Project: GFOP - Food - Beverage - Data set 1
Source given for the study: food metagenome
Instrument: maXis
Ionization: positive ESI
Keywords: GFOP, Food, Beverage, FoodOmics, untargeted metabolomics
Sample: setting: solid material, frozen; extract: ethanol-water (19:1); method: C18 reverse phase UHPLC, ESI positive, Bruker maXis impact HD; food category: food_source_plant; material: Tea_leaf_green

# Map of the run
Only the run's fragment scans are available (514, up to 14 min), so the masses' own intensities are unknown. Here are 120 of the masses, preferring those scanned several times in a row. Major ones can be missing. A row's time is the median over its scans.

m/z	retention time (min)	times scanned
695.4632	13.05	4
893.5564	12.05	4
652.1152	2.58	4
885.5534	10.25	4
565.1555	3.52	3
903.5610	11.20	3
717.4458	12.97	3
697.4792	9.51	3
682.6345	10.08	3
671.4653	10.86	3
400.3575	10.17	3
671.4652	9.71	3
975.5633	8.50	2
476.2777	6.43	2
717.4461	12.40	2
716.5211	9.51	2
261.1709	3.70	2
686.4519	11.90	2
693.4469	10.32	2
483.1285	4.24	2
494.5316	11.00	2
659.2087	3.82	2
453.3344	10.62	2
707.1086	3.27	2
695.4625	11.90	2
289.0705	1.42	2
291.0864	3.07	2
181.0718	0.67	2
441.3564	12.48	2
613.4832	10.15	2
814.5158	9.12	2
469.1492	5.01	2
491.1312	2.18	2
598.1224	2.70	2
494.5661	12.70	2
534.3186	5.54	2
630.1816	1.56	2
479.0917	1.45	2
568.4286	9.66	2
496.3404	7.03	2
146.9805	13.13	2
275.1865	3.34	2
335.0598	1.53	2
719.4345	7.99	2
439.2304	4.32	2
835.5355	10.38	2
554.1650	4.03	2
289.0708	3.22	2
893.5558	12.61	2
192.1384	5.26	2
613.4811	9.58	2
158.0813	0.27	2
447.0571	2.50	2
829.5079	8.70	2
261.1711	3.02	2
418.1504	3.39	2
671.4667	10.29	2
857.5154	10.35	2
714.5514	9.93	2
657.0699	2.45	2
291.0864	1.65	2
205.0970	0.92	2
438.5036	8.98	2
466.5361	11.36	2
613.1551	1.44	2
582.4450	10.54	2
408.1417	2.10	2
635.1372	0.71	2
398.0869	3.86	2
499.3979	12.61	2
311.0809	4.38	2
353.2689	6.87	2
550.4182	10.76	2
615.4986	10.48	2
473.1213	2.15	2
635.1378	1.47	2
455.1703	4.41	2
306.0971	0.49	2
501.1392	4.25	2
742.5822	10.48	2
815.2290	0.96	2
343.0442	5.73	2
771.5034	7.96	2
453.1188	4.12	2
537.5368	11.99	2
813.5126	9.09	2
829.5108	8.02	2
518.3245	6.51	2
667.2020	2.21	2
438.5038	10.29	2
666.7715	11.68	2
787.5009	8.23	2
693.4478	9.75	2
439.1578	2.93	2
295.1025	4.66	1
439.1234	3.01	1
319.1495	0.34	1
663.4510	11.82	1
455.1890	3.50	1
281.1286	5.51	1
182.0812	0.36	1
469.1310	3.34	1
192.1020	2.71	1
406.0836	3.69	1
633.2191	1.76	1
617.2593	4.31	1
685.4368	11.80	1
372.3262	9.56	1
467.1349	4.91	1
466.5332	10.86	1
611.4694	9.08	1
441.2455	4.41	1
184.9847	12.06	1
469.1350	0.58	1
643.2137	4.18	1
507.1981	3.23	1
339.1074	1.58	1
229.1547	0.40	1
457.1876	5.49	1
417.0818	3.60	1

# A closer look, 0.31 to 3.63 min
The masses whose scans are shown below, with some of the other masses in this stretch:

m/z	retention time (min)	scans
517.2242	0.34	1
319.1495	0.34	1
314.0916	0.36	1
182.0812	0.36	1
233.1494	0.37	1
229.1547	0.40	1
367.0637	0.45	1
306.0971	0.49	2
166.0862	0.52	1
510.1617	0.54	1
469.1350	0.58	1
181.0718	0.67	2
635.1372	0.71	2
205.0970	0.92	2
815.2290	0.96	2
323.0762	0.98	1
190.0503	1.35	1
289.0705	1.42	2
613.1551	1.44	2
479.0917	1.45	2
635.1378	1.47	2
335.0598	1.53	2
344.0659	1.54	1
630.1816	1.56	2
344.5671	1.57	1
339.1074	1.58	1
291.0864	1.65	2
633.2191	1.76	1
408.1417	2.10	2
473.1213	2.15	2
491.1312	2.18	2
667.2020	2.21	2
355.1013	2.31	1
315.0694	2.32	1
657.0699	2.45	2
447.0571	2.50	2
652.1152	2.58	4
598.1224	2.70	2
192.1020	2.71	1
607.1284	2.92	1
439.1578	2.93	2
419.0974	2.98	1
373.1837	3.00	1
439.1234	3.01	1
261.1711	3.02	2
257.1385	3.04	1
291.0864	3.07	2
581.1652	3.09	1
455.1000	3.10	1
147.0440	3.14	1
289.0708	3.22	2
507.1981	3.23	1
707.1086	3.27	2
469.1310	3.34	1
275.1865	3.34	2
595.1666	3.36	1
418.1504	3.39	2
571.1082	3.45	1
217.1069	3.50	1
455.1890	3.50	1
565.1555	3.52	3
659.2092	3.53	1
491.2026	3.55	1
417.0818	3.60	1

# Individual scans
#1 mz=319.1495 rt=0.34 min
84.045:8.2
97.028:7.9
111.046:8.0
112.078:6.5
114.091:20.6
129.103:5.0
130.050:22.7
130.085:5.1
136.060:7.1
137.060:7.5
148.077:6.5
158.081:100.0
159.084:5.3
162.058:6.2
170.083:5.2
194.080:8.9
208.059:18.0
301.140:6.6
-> Ion formula probably C13H23N2O7+. Confidence 0.69.
Peaks: 301.140 = C13H21N2O6+ (loss of H2O); 158.081 = C7H12NO3+; 137.060 = C8H9O2+; 136.060 = C4H10NO4+; 130.050 = C5H8NO3+; 129.103 = C6H13N2O+; 114.091 = C6H12NO+; 97.028 = C5H5O2+; 84.045 = C4H6NO+

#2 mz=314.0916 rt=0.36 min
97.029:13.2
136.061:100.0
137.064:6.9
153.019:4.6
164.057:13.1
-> Putatively 5'-Deoxy-5'-(methylsulfinyl)adenosine (C11H15N5O4S, [M+H]+): CS(=O)CC1OC(n2cnc3c(N)ncnc32)C(O)C1O. Compound class: Nucleosides, nucleotides, and analogues > 5'-deoxyribonucleosides.
Peaks: 164.057 = C6H6N5O+; 97.029 = C5H5O2+

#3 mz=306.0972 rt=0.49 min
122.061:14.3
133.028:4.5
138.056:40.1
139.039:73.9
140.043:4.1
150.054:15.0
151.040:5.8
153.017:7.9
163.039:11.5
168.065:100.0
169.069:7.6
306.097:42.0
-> C15H16NO6+; most likely C15H15NO6 as [M+H]+. No structure assigned. Confidence 0.96.
Peaks: 306.097 = C15H16NO6+ precursor; 168.065 = C8H10NO3+; 163.039 = C9H7O3+; 150.054 = C8H8NO2+; 139.039 = C7H7O3+; 138.056 = C7H8NO2+; 133.028 = C8H5O2+; 122.061 = C7H8NO+
Structure candidates for C15H15NO6 [M+H]+, most likely first: Nc1c(O)cc(C2Oc3cc(O)cc(O)c3CC2O)cc1O 0.15; Nc1cc(C2Oc3cc(O)cc(O)c3CC2O)cc(O)c1O (in silico) 0.04; other 0.81

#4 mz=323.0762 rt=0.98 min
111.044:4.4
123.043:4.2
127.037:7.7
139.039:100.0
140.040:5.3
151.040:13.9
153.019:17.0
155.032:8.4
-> C15H15O8+; most likely C15H14O8 as [M+H]+. No structure assigned. Confidence 0.99.
Peaks: 153.019 = C7H5O4+; 139.039 = C7H7O3+; 111.044 = C6H7O2+
Structure candidates for C15H14O8 [M+H]+, most likely first: Leucodelphinidin, Oc1cc(O)c2c(c1)OC(c1cc(O)c(O)c(O)c1)C(O)C2O 0.36; Oc1cc(O)c(C2Oc3cc(O)cc(O)c3C(O)C2O)c(O)c1 0.08; O=C(c1cc(O)c(O)c(O)c1)C(O)Cc1c(O)cc(O)cc1O 0.06; other 0.50

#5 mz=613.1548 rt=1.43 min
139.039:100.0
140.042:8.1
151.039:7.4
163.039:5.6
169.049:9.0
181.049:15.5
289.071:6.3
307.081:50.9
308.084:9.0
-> Composition C30H29O14+; not identified further. Confidence 1.00. Likely class: Flavonoids.
Peaks: 307.081 = C15H15O7+; 289.071 = C15H13O6+; 181.049 = C9H9O4+; 169.049 = C8H9O4+; 163.039 = C9H7O3+; 151.039 = C8H7O3+; 139.039 = C7H7O3+

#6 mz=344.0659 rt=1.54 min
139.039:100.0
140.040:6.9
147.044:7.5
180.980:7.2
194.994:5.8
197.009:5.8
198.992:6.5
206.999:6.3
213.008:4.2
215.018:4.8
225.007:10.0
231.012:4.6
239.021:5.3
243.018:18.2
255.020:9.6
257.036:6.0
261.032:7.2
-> Low-mass fragments fit 139.039 C7H7O3+.

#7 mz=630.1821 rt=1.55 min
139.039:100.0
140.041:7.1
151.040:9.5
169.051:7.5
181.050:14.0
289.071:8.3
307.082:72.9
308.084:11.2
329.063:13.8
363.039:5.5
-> Composition C30H32NO14+; not identified further. Confidence 0.94. Likely class: Flavonoids.
Peaks: 307.082 = C15H15O7+; 289.071 = C15H13O6+; 181.050 = C9H9O4+; 151.040 = C8H7O3+; 139.039 = C7H7O3+

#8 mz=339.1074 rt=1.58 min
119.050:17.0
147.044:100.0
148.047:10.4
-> [M+H]+ of C16H18O8; a weak lead is 4-P-Coumaroylquinic acid, O=C(C=Cc1ccc(O)cc1)OC1C(O)CC(O)(C(=O)O)CC1O or something close to it. Confidence 0.58.
Peaks: 147.044 = C9H7O2+; 119.050 = C8H7O+

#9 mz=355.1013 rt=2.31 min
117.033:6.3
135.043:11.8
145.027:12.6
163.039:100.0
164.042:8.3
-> Ion formula probably C16H19O9+. Another ion of the same compound would help confirm this. Confidence 0.80.
Peaks: 163.039 = C9H7O3+; 117.033 = C8H5O+

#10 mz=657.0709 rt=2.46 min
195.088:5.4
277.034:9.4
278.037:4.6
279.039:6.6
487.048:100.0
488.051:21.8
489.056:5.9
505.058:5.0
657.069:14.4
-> C27H22NaO18+; most likely C27H22O18 as [M+Na]+. No structure assigned. Confidence 1.00. Likely class: Tannins.
Peaks: 657.069 = C27H22NaO18+ precursor; 505.058 = C20H18NaO14+; 487.048 = C20H16NaO13+; 277.034 = C13H9O7+
Structure candidates for C27H22O18 [M+Na]+, most likely first: Corilagin, O=C(OC1OC2COC(=O)c3cc(O)c(O)c(O)c3-c3c(cc(O)c(O)c3O)C(=O)OC(C2O)C1O)c1cc(O)c(O)c(O)c1 0.11; O=C(OC(C(=O)CO)C1OC(=O)c2cc(O)c(O)c(O)c2-c2c(cc(O)c(O)c2O)C(=O)OCC1O)c1cc(O)c(O)c(O)c1 0.08; sanguiin h4, O=C(OC1OC(CO)C(O)C2OC(=O)c3cc(O)c(O)c(O)c3-c3c(cc(O)c(O)c3O)C(=O)OC12)c1cc(O)c(O)c(O)c1 0.06; Strictinin, O=C(OC1OC2COC(=O)c3cc(O)c(O)c(O)c3-c3c(cc(O)c(O)c3O)C(=O)OC2C(O)C1O)c1cc(O)c(O)c(O)c1 0.04; Phyllanemblinin B, O=C(OC1OC(CO)C2OC(=O)c3cc(O)c(O)c(O)c3-c3c(cc(O)c(O)c3O)C(=O)OC1C2O)c1cc(O)c(O)c(O)c1 0.04; other 0.67

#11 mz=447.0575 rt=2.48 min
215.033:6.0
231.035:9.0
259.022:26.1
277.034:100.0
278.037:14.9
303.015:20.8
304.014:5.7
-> Composition C20H15O12+; not identified further. Confidence 0.91. Likely class: Tannins.
Peaks: 277.034 = C13H9O7+; 215.033 = C12H7O4+

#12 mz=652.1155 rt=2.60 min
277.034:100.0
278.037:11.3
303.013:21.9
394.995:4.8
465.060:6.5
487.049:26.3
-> [M+NH4]+ of C27H22O18. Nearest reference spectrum Corilagin, O=C(OC1OC2COC(=O)c3cc(O)c(O)c(O)c3-c3c(cc(O)c(O)c3O)C(=O)OC(C2O)C1O)c1cc(O)c(O)c(O)c1; the fit is partial, so an isomer is as likely. Class: Tannins.
Peaks: 277.034 = C13H9O7+

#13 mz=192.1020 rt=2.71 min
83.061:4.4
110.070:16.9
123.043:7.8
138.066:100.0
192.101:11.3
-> Composition C11H14NO2+; not identified further. A better scan would help confirm this. Much of the strong signal is not assigned to this ion.

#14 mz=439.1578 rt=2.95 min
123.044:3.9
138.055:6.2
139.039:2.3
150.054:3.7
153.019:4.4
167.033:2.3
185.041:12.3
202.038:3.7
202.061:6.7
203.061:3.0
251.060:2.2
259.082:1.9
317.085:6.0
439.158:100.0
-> Composition C19H28NaO10+; not identified further. A better scan would help confirm this.

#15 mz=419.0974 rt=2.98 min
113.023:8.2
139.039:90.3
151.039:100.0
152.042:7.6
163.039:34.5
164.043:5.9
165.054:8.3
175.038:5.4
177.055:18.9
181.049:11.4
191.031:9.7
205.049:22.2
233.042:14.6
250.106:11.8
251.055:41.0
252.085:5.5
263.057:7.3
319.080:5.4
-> Composition C20H19O10+; not identified further. Confidence 0.93. Likely class: Flavonoids.
Peaks: 319.080 = C16H15O7+; 251.055 = C12H11O6+; 205.049 = C11H9O4+; 181.049 = C9H9O4+; 177.055 = C10H9O3+; 163.039 = C9H7O3+; 151.039 = C8H7O3+; 139.039 = C7H7O3+; 113.023 = C5H5O3+

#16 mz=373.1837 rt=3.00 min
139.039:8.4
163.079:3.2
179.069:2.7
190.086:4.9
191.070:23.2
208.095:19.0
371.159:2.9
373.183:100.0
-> Composition C16H30NaO8+; not identified further. Another ion of the same compound would help confirm this. Confidence 0.91.
Peaks: 373.183 = C16H30NaO8+ precursor; 191.070 = C11H11O3+; 139.039 = C7H7O3+

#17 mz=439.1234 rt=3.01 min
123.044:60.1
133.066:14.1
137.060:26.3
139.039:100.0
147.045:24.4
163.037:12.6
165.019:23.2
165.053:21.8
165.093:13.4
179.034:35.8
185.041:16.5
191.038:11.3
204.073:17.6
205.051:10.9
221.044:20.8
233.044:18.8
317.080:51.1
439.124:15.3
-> C20H23O11+; most likely C20H22O11 as [M+H]+. No structure assigned. Confidence 0.93. Likely class: Flavonoids.
Peaks: 439.124 = C20H23O11+ precursor; 233.044 = C12H9O5+; 221.044 = C11H9O5+; 205.051 = C11H9O4+; 179.034 = C9H7O4+; 165.019 = C8H5O4+; 139.039 = C7H7O3+; 137.060 = C8H9O2+; 123.044 = C7H7O2+
Structure candidates for C20H22O11 [M+H]+, most likely first: Oc1ccc(C2Oc3cc(OC4OC(O)C(O)C(O)C4O)cc(O)c3CC2O)cc1O (in silico) 0.11; Loquatoside, Oc1cc(O)c2c(c1)OC(c1ccc(O)c(O)c1)C(OC1OCC(O)C(O)C1O)C2O 0.06; other 0.83

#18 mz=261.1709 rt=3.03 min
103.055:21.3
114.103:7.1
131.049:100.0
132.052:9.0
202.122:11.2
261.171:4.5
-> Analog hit: Coumaroyl agmatine | NC(N)=NCCCCNC(=O)C=Cc1ccc(O)cc1 | [M+H]+ | delta -15.9949 | -O. So [M+H]+ of C14H20N4O. Most simply one oxygen fewer (a deoxy form), position undetermined.
Peaks: 261.171 = C14H21N4O+ precursor; 202.122 = C13H16NO+ (loss of CH5N3); 131.049 = C9H7O+; 114.103 = C5H12N3+; 103.055 = C8H7+

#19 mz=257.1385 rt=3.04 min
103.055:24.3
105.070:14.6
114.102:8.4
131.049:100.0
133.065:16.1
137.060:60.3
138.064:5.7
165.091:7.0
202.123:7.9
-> C13H21O5+; most likely C13H20O5 as [M+H]+. No structure assigned. Confidence 0.97.
Peaks: 165.091 = C10H13O2+ (loss of C3H8O3); 137.060 = C8H9O2+; 133.065 = C9H9O+; 131.049 = C9H7O+; 105.070 = C8H9+; 103.055 = C8H7+
Structure candidates for C13H20O5 [M+H]+, most likely first: 2-[4-(3-Hydroxypropyl)-2-methoxyphenoxy]-1,3-propanediol, COc1cc(CCCO)ccc1OC(CO)CO 0.38; COc1cc(CCC(O)CC(O)CO)ccc1O (in silico) 0.07; 6-(3-hydroxy-4-methoxyphenyl)hexane-1,2,4-triol, COc1ccc(CCC(O)CC(O)CO)cc1O 0.03; other 0.52

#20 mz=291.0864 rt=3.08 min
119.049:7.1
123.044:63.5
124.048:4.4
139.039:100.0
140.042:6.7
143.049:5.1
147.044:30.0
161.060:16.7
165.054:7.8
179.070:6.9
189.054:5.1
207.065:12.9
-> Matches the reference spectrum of epicatechin. Formula C15H14O6, ion [M+H]+, structure Oc1cc(O)c2c(c1)OC(c1ccc(O)c(O)c1)C(O)C2. Alternative with the same formula: 3`,4,4`,5,7-Pentahydroxyflavan (Oc1cc(O)c2c(c1)OC(c1ccc(O)c(O)c1)CC2O). Compound class: Phenylpropanoids and polyketides > Flavonoids.
Peaks: 207.065 = C11H11O4+ (loss of C4H4O2); 189.054 = C11H9O3+; 179.070 = C10H11O3+; 165.054 = C9H9O3+; 161.060 = C10H9O2+; 147.044 = C9H7O2+; 143.049 = C10H7O+; 139.039 = C7H7O3+; 123.044 = C7H7O2+; 119.049 = C8H7O+

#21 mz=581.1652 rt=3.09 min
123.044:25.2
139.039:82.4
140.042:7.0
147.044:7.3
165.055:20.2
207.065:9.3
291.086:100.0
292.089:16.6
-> Elutes with scan 20, and the two masses fit one molecule, C15H14O6, as [M+H]+ there and [2M+H]+ here. So this ion is probably C30H29O12+.
Peaks: 291.086 = C15H15O6+; 207.065 = C11H11O4+; 165.055 = C9H9O3+; 147.044 = C9H7O2+; 139.039 = C7H7O3+; 123.044 = C7H7O2+

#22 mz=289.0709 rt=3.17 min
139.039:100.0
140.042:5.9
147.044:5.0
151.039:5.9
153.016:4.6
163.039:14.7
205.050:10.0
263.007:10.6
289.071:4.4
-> Composition C15H13O6+; not identified further. Confidence 1.00. Likely class: Flavonoids.
Peaks: 289.071 = C15H13O6+ precursor; 205.050 = C11H9O4+ (loss of C4H4O2); 163.039 = C9H7O3+; 151.039 = C8H7O3+; 147.044 = C9H7O2+; 139.039 = C7H7O3+

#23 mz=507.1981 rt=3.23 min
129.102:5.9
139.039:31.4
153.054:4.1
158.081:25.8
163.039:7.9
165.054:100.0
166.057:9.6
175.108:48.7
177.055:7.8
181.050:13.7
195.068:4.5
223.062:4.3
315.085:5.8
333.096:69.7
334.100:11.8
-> C24H31N2O10+; most likely C24H30N2O10 as [M+H]+. No structure assigned. Confidence 0.79.
Peaks: 333.096 = C17H17O7+; 181.050 = C9H9O4+; 177.055 = C10H9O3+; 175.108 = C7H15N2O3+; 165.054 = C9H9O3+; 163.039 = C9H7O3+; 158.081 = C7H12NO3+; 153.054 = C8H9O3+; 139.039 = C7H7O3+; 129.102 = C6H13N2O+

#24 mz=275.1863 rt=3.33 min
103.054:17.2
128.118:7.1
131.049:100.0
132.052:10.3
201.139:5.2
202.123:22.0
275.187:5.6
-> C15H23N4O+; most likely C15H22N4O as [M+H]+. No structure assigned. Confidence 0.94.
Peaks: 275.187 = C15H23N4O+ precursor; 202.123 = C13H16NO+ (loss of C2H7N3); 201.139 = C13H17N2+ (loss of C2H6N2O); 131.049 = C9H7O+; 128.118 = C6H14N3+; 103.054 = C8H7+
Structure candidates for C15H22N4O [M+H]+, most likely first: CNC(=N)NCCCCNC(=O)C=Cc1ccccc1 (in silico) 0.22; other 0.78

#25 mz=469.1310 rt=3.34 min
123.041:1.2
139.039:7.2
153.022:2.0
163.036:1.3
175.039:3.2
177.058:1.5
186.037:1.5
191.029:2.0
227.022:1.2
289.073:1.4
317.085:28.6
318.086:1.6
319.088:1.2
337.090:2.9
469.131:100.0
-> Likely Gaultherin, COC(=O)c1ccccc1OC1OC(COC2OCC(O)C(O)C2O)C(O)C(O)C1O or a close isomer (C19H26O12, [M+Na]+). Confidence 0.84. Likely class: Organooxygen compounds.
Peaks: 469.131 = C19H26NaO12+ precursor; 337.090 = C14H18NaO8+; 317.085 = C11H18NaO9+; 175.039 = C10H7O3+; 163.036 = C7H8NaO3+; 139.039 = C7H7O3+; 123.041 = C5H8NaO2+
Structure candidates for C19H26O12 [M+Na]+, most likely first: Gaultherin, COC(=O)c1ccccc1OC1OC(COC2OCC(O)C(O)C2O)C(O)C(O)C1O 0.38; other 0.62

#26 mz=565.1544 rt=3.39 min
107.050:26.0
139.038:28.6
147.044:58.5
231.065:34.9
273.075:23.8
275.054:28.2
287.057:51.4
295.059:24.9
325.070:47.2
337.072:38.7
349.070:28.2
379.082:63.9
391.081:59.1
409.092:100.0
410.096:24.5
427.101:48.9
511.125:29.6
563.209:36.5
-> Composition C26H29O14+; not identified further.

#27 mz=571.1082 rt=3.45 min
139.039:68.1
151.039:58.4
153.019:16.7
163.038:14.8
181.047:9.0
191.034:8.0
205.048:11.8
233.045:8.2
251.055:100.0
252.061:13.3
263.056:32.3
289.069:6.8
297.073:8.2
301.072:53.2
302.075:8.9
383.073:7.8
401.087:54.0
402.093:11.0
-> C27H23O14+; most likely C27H22O14 as [M+H]+. No structure assigned. Confidence 0.97. Likely class: Flavonoids.
Peaks: 402.093 = C20H18O9+•; 401.087 = C20H17O9+; 301.072 = C16H13O6+; 263.056 = C13H11O6+; 251.055 = C12H11O6+; 233.045 = C12H9O5+; 191.034 = C10H7O4+; 153.019 = C7H5O4+; 151.039 = C8H7O3+; 139.039 = C7H7O3+

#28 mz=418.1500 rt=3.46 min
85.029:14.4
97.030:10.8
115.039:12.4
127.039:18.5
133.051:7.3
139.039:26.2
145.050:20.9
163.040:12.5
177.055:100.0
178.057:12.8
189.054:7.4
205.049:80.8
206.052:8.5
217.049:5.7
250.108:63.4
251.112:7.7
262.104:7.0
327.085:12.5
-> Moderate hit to N-ethyl-2-pyrrolidinone substituted flavan-3-ols (three hydroxy groups on B-ring), CCN1C(=O)CCC1c1c(O)cc(O)c2c1OC(c1cc(O)c(O)c(O)c1)C(O)C2; C21H23NO8 as [M+H]+. The formula is firmer than the structure. Compound class: Flavonoids.
Peaks: 250.108 = C13H16NO4+; 217.049 = C12H9O4+; 205.049 = C11H9O4+; 189.054 = C11H9O3+; 177.055 = C10H9O3+; 163.040 = C9H7O3+; 139.039 = C7H7O3+

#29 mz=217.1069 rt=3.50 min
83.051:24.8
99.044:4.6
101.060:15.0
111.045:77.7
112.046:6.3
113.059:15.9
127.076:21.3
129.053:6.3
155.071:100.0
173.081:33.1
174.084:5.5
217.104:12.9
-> [M+H]+ of C10H16O5; best candidate, uncertain: Lactone G (AA-DEG), O=C1CCCCC(=O)OCCOCCO1. Confidence 0.61.
Peaks: 173.081 = C8H13O4+ (loss of C2H4O); 155.071 = C8H11O3+ (loss of C2H6O2); 127.076 = C7H11O2+ (loss of C3H6O3); 113.059 = C6H9O2+; 111.045 = C6H7O2+; 101.060 = C5H9O2+; 99.044 = C5H7O2+
Structure candidates for C10H16O5 [M+H]+, most likely first: Lactone G (AA-DEG), O=C1CCCCC(=O)OCCOCCO1 0.61; other 0.39

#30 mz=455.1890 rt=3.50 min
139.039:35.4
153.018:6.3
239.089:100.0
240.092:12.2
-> Appears at about the same time as scan 29, and together they fit one molecule, C10H16O5, as [M+H]+ there and [2M+Na]+ here. So this ion is probably C20H32NaO10+.
Peaks: 239.089 = C10H16NaO5+; 153.018 = C7H5O4+; 139.039 = C7H7O3+

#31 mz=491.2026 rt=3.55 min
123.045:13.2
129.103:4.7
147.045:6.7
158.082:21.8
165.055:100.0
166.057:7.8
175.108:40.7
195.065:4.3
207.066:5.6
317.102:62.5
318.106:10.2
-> Low-mass fragments fit 158.082 C7H12NO3+, 123.045 C7H7O2+.

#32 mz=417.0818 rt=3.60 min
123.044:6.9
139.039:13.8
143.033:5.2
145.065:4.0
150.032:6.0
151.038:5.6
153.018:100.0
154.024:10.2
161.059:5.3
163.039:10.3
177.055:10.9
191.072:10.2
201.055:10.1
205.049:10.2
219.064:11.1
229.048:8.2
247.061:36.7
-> Composition C20H17O10+; not identified further. Confidence 0.99.
Peaks: 247.061 = C13H11O5+; 201.055 = C12H9O3+; 177.055 = C10H9O3+; 163.039 = C9H7O3+; 161.059 = C10H9O2+; 153.018 = C7H5O4+; 145.065 = C10H9O+; 139.039 = C7H7O3+; 123.044 = C7H7O2+

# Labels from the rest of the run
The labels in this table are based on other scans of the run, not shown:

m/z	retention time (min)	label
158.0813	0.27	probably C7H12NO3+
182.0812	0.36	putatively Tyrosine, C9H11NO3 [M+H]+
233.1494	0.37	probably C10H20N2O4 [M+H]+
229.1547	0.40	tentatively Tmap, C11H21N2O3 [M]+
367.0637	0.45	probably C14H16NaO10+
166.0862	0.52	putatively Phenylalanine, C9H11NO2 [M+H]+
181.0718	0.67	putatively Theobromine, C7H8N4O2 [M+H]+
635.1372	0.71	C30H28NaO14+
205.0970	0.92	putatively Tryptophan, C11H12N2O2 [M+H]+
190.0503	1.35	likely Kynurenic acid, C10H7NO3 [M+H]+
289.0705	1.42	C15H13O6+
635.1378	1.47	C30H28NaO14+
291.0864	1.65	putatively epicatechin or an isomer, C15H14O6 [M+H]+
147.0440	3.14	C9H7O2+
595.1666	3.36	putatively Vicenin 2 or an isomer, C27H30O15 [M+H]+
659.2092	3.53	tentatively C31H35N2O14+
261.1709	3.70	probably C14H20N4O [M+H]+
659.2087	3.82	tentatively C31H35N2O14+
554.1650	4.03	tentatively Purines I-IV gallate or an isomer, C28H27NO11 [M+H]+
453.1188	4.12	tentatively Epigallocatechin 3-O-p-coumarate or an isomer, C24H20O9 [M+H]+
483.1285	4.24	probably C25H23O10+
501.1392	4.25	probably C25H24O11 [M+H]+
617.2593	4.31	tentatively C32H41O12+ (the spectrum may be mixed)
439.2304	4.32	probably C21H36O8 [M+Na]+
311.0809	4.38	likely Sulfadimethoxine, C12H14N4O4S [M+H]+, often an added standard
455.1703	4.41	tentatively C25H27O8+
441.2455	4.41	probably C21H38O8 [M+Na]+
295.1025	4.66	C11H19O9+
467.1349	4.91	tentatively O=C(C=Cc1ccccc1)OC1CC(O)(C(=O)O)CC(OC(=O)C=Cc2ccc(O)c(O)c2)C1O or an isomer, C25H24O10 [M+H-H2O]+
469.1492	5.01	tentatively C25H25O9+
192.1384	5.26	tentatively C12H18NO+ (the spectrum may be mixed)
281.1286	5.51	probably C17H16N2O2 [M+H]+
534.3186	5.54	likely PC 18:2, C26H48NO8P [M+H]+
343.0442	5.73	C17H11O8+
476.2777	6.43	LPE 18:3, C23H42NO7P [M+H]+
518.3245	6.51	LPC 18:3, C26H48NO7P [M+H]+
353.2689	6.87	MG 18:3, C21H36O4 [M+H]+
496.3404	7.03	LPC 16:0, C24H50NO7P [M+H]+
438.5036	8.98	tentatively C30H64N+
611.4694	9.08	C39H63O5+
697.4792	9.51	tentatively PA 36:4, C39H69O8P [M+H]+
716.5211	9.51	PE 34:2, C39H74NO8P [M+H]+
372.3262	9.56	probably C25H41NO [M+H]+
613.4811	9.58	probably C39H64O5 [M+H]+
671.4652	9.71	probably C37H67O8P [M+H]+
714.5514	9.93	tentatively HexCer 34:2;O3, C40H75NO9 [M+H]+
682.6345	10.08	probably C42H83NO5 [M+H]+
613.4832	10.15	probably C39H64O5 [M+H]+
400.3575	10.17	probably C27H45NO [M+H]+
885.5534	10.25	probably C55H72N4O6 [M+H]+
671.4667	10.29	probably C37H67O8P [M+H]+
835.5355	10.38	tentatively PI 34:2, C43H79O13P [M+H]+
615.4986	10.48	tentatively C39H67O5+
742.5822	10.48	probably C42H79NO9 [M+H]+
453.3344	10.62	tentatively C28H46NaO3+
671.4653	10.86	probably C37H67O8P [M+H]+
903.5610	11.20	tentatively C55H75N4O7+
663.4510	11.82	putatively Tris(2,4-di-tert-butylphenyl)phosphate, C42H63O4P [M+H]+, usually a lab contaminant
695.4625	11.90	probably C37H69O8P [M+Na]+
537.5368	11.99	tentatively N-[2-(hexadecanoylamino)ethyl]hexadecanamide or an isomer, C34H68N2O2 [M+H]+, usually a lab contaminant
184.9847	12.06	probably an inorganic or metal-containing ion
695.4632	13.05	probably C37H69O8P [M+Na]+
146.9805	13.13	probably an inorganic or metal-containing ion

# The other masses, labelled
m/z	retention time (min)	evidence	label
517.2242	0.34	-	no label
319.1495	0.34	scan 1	tentatively C13H23N2O7+
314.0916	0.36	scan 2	putatively 5'-Deoxy-5'-(methylsulfinyl)adenosine, C11H15N5O4S [M+H]+
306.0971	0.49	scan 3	probably C15H15NO6 [M+H]+
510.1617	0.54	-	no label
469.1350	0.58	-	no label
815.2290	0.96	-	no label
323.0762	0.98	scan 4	probably C15H14O8 [M+H]+
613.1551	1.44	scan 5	C30H29O14+
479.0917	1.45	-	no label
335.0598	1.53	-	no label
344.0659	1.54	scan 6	no label
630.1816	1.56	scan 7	C30H32NO14+
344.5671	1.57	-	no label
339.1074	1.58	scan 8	tentatively 4-P-Coumaroylquinic acid or an isomer, C16H18O8 [M+H]+
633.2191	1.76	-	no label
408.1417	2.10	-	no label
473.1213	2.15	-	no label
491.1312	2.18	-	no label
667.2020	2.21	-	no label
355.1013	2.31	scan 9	tentatively C16H19O9+
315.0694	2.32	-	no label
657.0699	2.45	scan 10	probably C27H22O18 [M+Na]+
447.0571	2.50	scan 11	C20H15O12+
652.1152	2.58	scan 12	tentatively Corilagin or an isomer, C27H22O18 [M+NH4]+
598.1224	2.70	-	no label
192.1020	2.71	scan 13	probably C11H14NO2+ (the spectrum may be mixed)
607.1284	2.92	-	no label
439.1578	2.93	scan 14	probably C19H28NaO10+
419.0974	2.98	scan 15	C20H19O10+
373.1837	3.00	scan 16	probably C16H30NaO8+
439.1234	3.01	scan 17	probably C20H22O11 [M+H]+
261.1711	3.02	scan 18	probably C14H20N4O [M+H]+
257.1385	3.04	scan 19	probably C13H20O5 [M+H]+
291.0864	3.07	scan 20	putatively epicatechin or an isomer, C15H14O6 [M+H]+
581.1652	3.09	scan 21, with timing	probably [2M+H]+ of the molecule that gives 291.0864 (putatively epicatechin or an isomer)
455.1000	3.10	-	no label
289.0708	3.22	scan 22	C15H13O6+
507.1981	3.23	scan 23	probably C24H30N2O10 [M+H]+
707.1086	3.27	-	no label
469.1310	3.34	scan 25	likely Gaultherin or an isomer, C19H26O12 [M+Na]+
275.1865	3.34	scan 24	probably C15H22N4O [M+H]+
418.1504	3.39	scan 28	tentatively N-ethyl-2-pyrrolidinone substituted flavan-3-ols (three hydroxy groups on B-ring) or an isomer, C21H23NO8 [M+H]+
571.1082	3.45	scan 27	probably C27H22O14 [M+H]+
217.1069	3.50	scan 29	tentatively Lactone G (AA-DEG), C10H16O5 [M+H]+, usually a lab contaminant
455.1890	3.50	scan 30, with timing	probably [2M+Na]+ of the molecule that gives 217.1069 (tentatively Lactone G (AA-DEG)), usually a lab contaminant
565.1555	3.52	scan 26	probably C26H29O14+
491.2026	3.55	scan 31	no label
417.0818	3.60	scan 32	C20H17O10+
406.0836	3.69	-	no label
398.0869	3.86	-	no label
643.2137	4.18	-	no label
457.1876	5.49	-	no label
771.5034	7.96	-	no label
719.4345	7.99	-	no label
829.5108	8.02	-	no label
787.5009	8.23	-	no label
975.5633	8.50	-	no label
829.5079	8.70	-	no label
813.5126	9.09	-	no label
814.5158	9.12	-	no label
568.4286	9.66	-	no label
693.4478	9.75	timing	probably [M+Na]+ of the molecule that gives 671.4652 (C37H67O8P)
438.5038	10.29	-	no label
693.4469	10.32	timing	probably [M+Na]+ of the molecule that gives 671.4667 (C37H67O8P)
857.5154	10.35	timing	probably [M+Na]+ of the molecule that gives 835.5355 (tentatively PI 34:2)
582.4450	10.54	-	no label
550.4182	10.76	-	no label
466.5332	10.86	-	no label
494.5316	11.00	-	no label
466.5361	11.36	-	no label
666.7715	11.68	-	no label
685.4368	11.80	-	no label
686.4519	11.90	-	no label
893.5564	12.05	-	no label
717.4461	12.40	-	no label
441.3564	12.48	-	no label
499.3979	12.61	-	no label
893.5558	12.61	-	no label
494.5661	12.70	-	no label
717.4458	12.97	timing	probably [M+2Na-H]+ of the molecule that gives 695.4632 (C37H69O8P)

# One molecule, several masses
- At 3.07 min, 2 masses probably come from one molecule, putatively epicatechin or an isomer (C15H14O6): 291.0864 [M+H]+ and 581.1652 [2M+H]+.
- At 3.50 min, 2 masses probably come from one molecule, tentatively Lactone G (AA-DEG) (C10H16O5), usually a lab contaminant: 217.1069 [M+H]+ and 455.1890 [2M+Na]+.
- At 9.71 min, 2 masses probably come from one molecule, C37H67O8P: 671.4652 [M+H]+ and 693.4478 [M+Na]+.
- At 10.29 min, 2 masses probably come from one molecule, C37H67O8P: 671.4667 [M+H]+ and 693.4469 [M+Na]+.
- At 10.38 min, 2 masses probably come from one molecule, tentatively PI 34:2 (C43H79O13P): 835.5355 [M+H]+ and 857.5154 [M+Na]+.
- At 13.05 min, 2 masses probably come from one molecule, C37H69O8P: 695.4632 [M+Na]+ and 717.4458 [M+2Na-H]+.